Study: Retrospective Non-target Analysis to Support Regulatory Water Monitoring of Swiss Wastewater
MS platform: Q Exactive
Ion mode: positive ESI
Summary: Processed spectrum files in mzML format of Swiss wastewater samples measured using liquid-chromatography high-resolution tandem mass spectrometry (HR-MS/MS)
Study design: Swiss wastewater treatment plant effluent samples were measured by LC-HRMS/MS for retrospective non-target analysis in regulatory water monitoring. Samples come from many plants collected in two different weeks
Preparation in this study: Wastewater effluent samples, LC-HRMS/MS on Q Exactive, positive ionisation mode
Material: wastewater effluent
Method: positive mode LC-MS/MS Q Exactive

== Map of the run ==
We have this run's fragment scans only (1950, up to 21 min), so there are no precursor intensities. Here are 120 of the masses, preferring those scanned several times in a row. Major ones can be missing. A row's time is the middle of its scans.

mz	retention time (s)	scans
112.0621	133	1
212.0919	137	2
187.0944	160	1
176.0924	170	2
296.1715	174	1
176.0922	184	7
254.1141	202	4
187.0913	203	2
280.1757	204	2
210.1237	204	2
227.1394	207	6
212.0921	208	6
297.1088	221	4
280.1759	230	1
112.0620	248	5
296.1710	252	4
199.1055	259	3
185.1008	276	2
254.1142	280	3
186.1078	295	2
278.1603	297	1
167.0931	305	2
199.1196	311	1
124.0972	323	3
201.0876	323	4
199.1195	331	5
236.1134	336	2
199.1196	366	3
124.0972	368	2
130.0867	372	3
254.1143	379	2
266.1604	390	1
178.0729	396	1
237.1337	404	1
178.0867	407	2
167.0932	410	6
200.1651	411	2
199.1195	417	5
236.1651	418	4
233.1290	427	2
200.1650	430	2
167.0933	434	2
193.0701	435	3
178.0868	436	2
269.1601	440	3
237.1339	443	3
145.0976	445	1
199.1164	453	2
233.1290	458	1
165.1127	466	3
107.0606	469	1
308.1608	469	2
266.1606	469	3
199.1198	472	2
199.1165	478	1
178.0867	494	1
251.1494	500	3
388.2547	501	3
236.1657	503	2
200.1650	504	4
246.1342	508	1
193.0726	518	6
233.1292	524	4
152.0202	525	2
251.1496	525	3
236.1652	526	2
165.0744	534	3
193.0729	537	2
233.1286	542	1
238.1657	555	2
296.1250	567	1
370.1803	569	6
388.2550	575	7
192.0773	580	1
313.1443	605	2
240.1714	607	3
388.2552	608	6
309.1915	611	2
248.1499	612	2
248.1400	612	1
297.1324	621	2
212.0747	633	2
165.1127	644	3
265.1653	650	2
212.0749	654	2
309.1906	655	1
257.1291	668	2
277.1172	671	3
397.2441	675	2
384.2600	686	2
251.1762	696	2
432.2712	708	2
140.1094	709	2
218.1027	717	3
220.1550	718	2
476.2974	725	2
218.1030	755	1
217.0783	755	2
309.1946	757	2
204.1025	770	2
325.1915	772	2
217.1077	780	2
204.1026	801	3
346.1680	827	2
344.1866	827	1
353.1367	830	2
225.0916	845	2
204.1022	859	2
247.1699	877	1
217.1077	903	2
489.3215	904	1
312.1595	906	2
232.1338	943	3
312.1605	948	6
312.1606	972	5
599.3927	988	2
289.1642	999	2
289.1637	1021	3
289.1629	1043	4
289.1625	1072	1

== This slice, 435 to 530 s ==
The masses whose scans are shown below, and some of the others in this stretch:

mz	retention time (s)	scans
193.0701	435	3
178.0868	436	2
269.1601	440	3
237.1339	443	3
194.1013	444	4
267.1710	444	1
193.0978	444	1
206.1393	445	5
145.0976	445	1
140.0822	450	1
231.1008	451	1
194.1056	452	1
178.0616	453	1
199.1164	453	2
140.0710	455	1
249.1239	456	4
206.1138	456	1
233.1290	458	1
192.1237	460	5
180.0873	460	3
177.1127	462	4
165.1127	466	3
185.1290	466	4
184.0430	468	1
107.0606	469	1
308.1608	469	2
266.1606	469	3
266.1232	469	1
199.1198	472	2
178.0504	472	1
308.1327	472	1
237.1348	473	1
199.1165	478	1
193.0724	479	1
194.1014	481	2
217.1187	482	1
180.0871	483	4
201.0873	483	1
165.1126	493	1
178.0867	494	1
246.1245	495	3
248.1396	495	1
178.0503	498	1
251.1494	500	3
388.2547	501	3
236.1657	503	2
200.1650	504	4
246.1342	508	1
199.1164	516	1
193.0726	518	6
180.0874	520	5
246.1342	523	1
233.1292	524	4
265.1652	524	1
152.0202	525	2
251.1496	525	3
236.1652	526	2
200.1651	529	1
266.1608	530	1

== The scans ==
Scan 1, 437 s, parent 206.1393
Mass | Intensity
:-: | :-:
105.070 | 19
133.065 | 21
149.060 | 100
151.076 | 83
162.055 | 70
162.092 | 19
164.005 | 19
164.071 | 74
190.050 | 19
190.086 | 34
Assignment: Tentative composition C9H20NO4+. This spectrum alone may not be enough to confirm it. Some main peaks are unassigned, so the spectrum may be mixed.

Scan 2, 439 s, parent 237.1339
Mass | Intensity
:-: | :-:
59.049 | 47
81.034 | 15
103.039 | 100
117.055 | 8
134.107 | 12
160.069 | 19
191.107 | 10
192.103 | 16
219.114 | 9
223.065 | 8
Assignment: Likely formula C10H20O6 ([M+H]+, ion C10H21O6+).
Peak formulas, by exact mass: m/z 59.049 C3H7O+ | m/z 81.034 C5H5O+ | m/z 103.039 C4H7O3+ | m/z 117.055 C5H9O3+

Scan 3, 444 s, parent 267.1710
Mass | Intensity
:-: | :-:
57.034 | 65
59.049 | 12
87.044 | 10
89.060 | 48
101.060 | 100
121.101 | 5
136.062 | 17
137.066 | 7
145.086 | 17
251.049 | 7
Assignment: Small ions: 145.086 C7H13O3+, 101.060 C5H9O2+, 89.060 C4H9O2+, 87.044 C4H7O2+, 59.049 C3H7O+, 57.034 C3H5O+. No confident formula. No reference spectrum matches.

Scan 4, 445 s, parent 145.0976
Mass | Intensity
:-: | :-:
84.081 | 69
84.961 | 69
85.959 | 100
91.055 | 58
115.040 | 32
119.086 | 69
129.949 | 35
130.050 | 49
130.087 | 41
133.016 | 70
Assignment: Small ions: 130.087 C6H12NO2+, 84.081 C5H10N+. No confident formula. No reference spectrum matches.

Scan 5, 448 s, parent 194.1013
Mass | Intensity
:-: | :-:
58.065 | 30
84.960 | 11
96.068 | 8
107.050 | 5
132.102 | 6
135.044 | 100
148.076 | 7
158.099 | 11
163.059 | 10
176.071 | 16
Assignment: Small ions: 132.102 C6H14NO2+, 58.065 C3H8N+. No confident formula. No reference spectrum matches.

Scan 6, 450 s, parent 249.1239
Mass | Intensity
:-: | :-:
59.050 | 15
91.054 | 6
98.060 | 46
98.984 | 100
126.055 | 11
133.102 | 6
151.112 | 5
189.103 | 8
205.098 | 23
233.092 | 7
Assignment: Small ions: 133.102 C10H13+, 126.055 C6H8NO2+, 98.060 C5H8NO+, 91.054 C7H7+, 59.050 C3H7O+. No confident formula. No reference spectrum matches.

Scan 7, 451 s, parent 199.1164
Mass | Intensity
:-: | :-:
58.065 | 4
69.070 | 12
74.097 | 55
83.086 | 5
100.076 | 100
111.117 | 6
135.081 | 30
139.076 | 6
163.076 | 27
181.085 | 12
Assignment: Ion formula C10H16NO3+; adduct and structure open. The selected precursor is its M+1 isotope peak.

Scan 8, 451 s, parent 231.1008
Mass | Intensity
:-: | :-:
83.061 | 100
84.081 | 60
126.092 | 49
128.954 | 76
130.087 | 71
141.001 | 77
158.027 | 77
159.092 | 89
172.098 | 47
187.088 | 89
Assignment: Small ions: 126.092 C7H12NO+, 84.081 C5H10N+, 83.061 C4H7N2+. No confident formula. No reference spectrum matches.

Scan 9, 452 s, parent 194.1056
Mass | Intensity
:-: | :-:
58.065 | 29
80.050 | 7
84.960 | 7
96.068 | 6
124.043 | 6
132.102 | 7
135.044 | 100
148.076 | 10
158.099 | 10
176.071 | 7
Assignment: Small ions: 148.076 C9H10NO+, 58.065 C3H8N+. No confident formula. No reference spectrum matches.

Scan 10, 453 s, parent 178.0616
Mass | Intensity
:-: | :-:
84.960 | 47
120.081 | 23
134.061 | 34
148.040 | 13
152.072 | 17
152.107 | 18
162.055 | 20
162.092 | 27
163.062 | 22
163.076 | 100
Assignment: Ion formula C8H8N3O2+; adduct and structure open. A better scan would help confirm this. Some main peaks are unassigned, so the spectrum may be mixed.

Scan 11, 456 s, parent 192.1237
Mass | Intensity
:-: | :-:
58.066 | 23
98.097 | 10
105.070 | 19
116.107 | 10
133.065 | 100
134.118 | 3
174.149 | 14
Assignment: Tentative composition C8H18NO4+. This spectrum alone may not be enough to confirm it.

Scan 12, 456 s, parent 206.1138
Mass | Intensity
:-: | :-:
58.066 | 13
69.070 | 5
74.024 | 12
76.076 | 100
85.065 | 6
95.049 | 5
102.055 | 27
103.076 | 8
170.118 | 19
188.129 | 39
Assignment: Tentative composition C7H16N3O4+.
Peak formulas, by exact mass: m/z 58.066 C3H8N+ | m/z 69.070 C5H9+ | m/z 74.024 C2H4NO2+ | m/z 76.076 C3H10NO+ | m/z 85.065 C5H9O+ | m/z 95.049 C6H7O+ | m/z 102.055 C4H8NO2+ | m/z 103.076 C5H11O2+

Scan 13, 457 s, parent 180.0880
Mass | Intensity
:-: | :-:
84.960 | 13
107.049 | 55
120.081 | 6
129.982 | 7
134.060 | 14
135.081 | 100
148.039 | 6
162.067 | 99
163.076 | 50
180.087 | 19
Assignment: Small ions: 135.081 C9H11O+, 120.081 C8H10N+, 107.049 C7H7O+. No confident formula. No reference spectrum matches.

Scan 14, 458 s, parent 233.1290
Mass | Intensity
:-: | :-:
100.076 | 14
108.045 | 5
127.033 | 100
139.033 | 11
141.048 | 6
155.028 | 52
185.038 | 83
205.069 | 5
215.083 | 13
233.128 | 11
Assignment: Small ions: 108.045 C6H6NO+, 100.076 C5H10NO+. No confident formula. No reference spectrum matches.

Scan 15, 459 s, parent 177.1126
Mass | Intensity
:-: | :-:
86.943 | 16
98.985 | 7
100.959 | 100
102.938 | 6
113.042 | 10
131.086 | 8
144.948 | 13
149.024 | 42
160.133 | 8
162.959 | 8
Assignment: Ion formula C8H17O4+; adduct and structure open. A better scan would help confirm this. Some main peaks are unassigned, so the spectrum may be mixed.

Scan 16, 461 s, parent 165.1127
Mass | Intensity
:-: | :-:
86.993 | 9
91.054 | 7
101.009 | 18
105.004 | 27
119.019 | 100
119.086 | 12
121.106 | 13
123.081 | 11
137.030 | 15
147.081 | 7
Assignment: Tentative composition C7H17O4+. This spectrum alone may not be enough to confirm it. Some main peaks are unassigned, so the spectrum may be mixed.

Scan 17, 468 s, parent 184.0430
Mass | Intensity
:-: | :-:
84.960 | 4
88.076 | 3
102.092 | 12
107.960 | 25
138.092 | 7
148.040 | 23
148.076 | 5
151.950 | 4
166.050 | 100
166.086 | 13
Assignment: No confident formula. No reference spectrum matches.

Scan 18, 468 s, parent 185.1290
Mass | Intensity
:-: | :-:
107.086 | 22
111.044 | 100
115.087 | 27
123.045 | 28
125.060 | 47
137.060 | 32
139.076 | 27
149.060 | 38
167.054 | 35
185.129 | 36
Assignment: Tentative composition C9H17N2O2+.
Peak formulas, by exact mass: m/z 107.086 C8H11+ (CH6N2O2 lost) | m/z 111.044 C6H7O2+ (C3H10N2 lost) | m/z 115.087 C5H11N2O+ (C4H6O lost) | m/z 125.060 C7H9O2+ (C2H8N2 lost) | m/z 139.076 C8H11O2+ (CH6N2 lost) | m/z 185.129 precursor

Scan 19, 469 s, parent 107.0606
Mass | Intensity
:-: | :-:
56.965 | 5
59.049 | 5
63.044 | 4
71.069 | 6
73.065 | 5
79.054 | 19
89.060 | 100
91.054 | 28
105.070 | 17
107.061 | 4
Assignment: Tentative composition C6H7N2+. This spectrum alone may not be enough to confirm it. Some main peaks are unassigned, so the spectrum may be mixed.

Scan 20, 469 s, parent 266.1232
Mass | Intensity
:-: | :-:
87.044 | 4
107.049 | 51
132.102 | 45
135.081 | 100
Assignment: Small ions: 135.081 C9H11O+, 132.102 C6H14NO2+, 107.049 C7H7O+. No confident formula. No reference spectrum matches.

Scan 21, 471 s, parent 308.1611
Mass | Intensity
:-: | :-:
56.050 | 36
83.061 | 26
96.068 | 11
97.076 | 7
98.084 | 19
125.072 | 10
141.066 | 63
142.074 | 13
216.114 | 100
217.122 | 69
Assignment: Tentative formulas, best first: C15H22N3O4+, score 0.69. Top candidate: [M+H]+ of C15H21N3O4. If C15H22N3O4+: fragments: 216.114 C12H14N3O+, 141.066 C6H9N2O2+, 125.072 C6H9N2O+, 97.076 C5H9N2+, 83.061 C4H7N2+, 56.050 C3H6N+. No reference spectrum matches.

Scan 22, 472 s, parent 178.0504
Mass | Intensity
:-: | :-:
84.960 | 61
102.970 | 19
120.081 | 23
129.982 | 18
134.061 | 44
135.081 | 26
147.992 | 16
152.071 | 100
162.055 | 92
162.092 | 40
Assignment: Losses from the precursor: CO2 to 134.061. No confident formula. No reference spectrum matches.

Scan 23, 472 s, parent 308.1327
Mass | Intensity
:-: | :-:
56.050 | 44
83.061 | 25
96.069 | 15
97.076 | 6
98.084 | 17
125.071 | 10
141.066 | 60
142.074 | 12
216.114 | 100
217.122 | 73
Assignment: Small ions: 141.066 C6H9N2O2+, 125.071 C6H9N2O+, 97.076 C5H9N2+, 83.061 C4H7N2+, 56.050 C3H6N+. No confident formula. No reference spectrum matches.

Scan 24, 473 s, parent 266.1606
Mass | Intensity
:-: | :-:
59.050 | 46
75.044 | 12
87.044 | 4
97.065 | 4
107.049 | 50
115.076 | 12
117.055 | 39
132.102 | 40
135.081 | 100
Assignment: Ion formula C11H24NO6+; adduct and structure open. A better scan would help confirm this.
Peak formulas, by exact mass: m/z 59.050 C3H7O+ | m/z 75.044 C3H7O2+ | m/z 97.065 C6H9O+ | m/z 107.049 C7H7O+ | m/z 115.076 C6H11O2+ | m/z 117.055 C5H9O3+ | m/z 135.081 C9H11O+

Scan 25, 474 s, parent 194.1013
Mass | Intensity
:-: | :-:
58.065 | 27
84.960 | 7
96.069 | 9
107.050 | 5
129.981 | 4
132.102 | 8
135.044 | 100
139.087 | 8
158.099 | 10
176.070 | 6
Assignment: Small ions: 132.102 C6H14NO2+, 58.065 C3H8N+. No confident formula. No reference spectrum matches.

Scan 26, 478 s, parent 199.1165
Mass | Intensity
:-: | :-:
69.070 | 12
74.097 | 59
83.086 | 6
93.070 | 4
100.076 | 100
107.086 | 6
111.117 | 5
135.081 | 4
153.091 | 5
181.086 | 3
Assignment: Small ions: 111.117 C8H15+, 107.086 C8H11+, 100.076 C5H10NO+, 83.086 C6H11+, 74.097 C4H12N+, 69.070 C5H9+. No confident formula. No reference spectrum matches.

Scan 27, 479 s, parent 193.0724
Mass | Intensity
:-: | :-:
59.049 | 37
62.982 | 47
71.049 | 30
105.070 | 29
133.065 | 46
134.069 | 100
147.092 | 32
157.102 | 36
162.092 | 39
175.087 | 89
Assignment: Small ions: 71.049 C4H7O+, 59.049 C3H7O+. No confident formula. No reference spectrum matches.

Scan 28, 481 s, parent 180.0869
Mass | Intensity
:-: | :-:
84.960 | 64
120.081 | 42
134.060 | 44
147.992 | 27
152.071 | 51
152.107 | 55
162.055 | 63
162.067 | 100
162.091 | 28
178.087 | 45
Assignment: No confident formula. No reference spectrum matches.

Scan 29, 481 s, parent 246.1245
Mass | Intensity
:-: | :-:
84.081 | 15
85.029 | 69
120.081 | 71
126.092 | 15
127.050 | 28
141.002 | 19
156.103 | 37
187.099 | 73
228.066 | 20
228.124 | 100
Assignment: Small ions: 156.103 C8H14NO2+, 127.050 C5H7N2O2+, 126.092 C7H12NO+, 120.081 C8H10N+, 85.029 C4H5O2+, 84.081 C5H10N+. No confident formula. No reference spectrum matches.

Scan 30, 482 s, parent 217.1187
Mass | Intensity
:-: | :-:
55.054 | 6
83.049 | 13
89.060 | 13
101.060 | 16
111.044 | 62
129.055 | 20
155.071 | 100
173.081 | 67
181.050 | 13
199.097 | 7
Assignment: Tentative composition C9H17N2O4+. This spectrum alone may not be enough to confirm it.
Candidates for C9H16N2O4 [M+H]+, with the chance of each: prolylthreonine, CC(O)C(NC(=O)C1CCCN1)C(=O)O 0.45 | not listed 0.55
Peak formulas, by exact mass: m/z 55.054 C4H7+ | m/z 83.049 C5H7O+ | m/z 89.060 C4H9O2+ | m/z 101.060 C5H9O2+ | m/z 111.044 C6H7O2+ | m/z 129.055 C6H9O3+ (C3H8N2O lost) | m/z 155.071 C8H11O3+ (CH6N2O lost) | m/z 173.081 C8H13O4+ (CH4N2 lost)

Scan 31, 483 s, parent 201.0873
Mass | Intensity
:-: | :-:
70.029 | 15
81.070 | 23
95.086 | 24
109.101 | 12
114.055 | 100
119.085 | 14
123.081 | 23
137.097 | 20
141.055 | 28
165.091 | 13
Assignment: Likely formula C8H12N2O4 ([M+H]+, ion C8H13N2O4+).
Peak formulas, by exact mass: m/z 70.029 C3H4NO+ | m/z 81.070 C6H9+ | m/z 95.086 C7H11+ | m/z 114.055 C5H8NO2+ (C3H5NO2 lost) | m/z 141.055 C7H9O3+ (CH4N2O lost)

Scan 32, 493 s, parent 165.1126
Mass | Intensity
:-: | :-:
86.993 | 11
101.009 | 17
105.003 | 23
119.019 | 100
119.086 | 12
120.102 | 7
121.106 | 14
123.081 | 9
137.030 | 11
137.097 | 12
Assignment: Small ions: 120.102 C5H14NO2+. No confident formula. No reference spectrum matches.

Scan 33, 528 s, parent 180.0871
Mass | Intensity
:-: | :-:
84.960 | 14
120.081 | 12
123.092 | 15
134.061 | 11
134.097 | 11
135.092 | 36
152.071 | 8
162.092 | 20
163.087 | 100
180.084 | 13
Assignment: No confident formula. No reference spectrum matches.

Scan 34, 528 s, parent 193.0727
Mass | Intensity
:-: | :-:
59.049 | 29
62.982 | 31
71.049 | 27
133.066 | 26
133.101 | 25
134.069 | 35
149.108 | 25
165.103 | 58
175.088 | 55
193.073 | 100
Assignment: Tentative composition C8H9N4O2+. A better scan would help confirm this.

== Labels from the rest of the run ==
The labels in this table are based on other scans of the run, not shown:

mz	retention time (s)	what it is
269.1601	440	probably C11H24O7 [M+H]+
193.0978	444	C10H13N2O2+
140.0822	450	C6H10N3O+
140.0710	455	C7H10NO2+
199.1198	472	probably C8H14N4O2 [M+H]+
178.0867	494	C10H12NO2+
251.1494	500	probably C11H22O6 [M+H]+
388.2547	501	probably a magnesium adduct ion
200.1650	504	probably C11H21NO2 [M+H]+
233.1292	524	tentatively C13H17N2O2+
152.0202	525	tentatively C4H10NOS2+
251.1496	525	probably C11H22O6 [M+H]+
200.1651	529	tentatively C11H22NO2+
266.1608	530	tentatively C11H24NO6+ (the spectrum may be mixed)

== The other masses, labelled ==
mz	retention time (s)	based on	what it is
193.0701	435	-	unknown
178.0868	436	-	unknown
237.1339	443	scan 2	probably C10H20O6 [M+H]+
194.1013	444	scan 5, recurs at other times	unknown (perhaps background, or a peak's tail)
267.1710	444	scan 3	unknown
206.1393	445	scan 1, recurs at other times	tentatively C9H20NO4+ (the spectrum may be mixed) (perhaps background, or a peak's tail)
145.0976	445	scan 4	unknown
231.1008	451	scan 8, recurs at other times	unknown (perhaps background, or a peak's tail)
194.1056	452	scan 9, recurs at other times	unknown (perhaps background, or a peak's tail)
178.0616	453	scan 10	probably C8H8N3O2+ (the spectrum may be mixed)
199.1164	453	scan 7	perhaps an isotope peak of C10H16NO3+
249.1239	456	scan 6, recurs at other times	unknown (perhaps background, or a peak's tail)
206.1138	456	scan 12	tentatively C7H16N3O4+
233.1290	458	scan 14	unknown
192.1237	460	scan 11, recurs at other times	tentatively C8H18NO4+ (perhaps background, or a peak's tail)
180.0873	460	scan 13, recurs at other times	unknown (perhaps background, or a peak's tail)
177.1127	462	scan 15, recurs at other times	probably C8H17O4+ (the spectrum may be mixed) (perhaps background, or a peak's tail)
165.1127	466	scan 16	tentatively C7H17O4+ (the spectrum may be mixed)
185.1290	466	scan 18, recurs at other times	tentatively C9H17N2O2+ (perhaps background, or a peak's tail)
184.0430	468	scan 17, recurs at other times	unknown (perhaps background, or a peak's tail)
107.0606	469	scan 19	tentatively C6H7N2+ (the spectrum may be mixed)
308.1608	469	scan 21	unknown
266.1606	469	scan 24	probably C11H24NO6+
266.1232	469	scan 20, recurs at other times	unknown (perhaps background, or a peak's tail)
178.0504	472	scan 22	unknown
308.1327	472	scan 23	unknown
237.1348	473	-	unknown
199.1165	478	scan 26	unknown
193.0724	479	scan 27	unknown
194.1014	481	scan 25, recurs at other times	unknown (perhaps background, or a peak's tail)
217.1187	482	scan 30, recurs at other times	tentatively C9H17N2O4+ (perhaps background, or a peak's tail)
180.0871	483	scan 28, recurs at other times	unknown (perhaps background, or a peak's tail)
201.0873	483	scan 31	probably C8H12N2O4 [M+H]+
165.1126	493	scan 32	unknown
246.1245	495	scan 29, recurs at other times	unknown (perhaps background, or a peak's tail)
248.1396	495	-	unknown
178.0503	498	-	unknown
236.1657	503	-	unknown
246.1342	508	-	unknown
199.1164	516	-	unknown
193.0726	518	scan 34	tentatively C8H9N4O2+
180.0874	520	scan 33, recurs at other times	unknown (perhaps background, or a peak's tail)
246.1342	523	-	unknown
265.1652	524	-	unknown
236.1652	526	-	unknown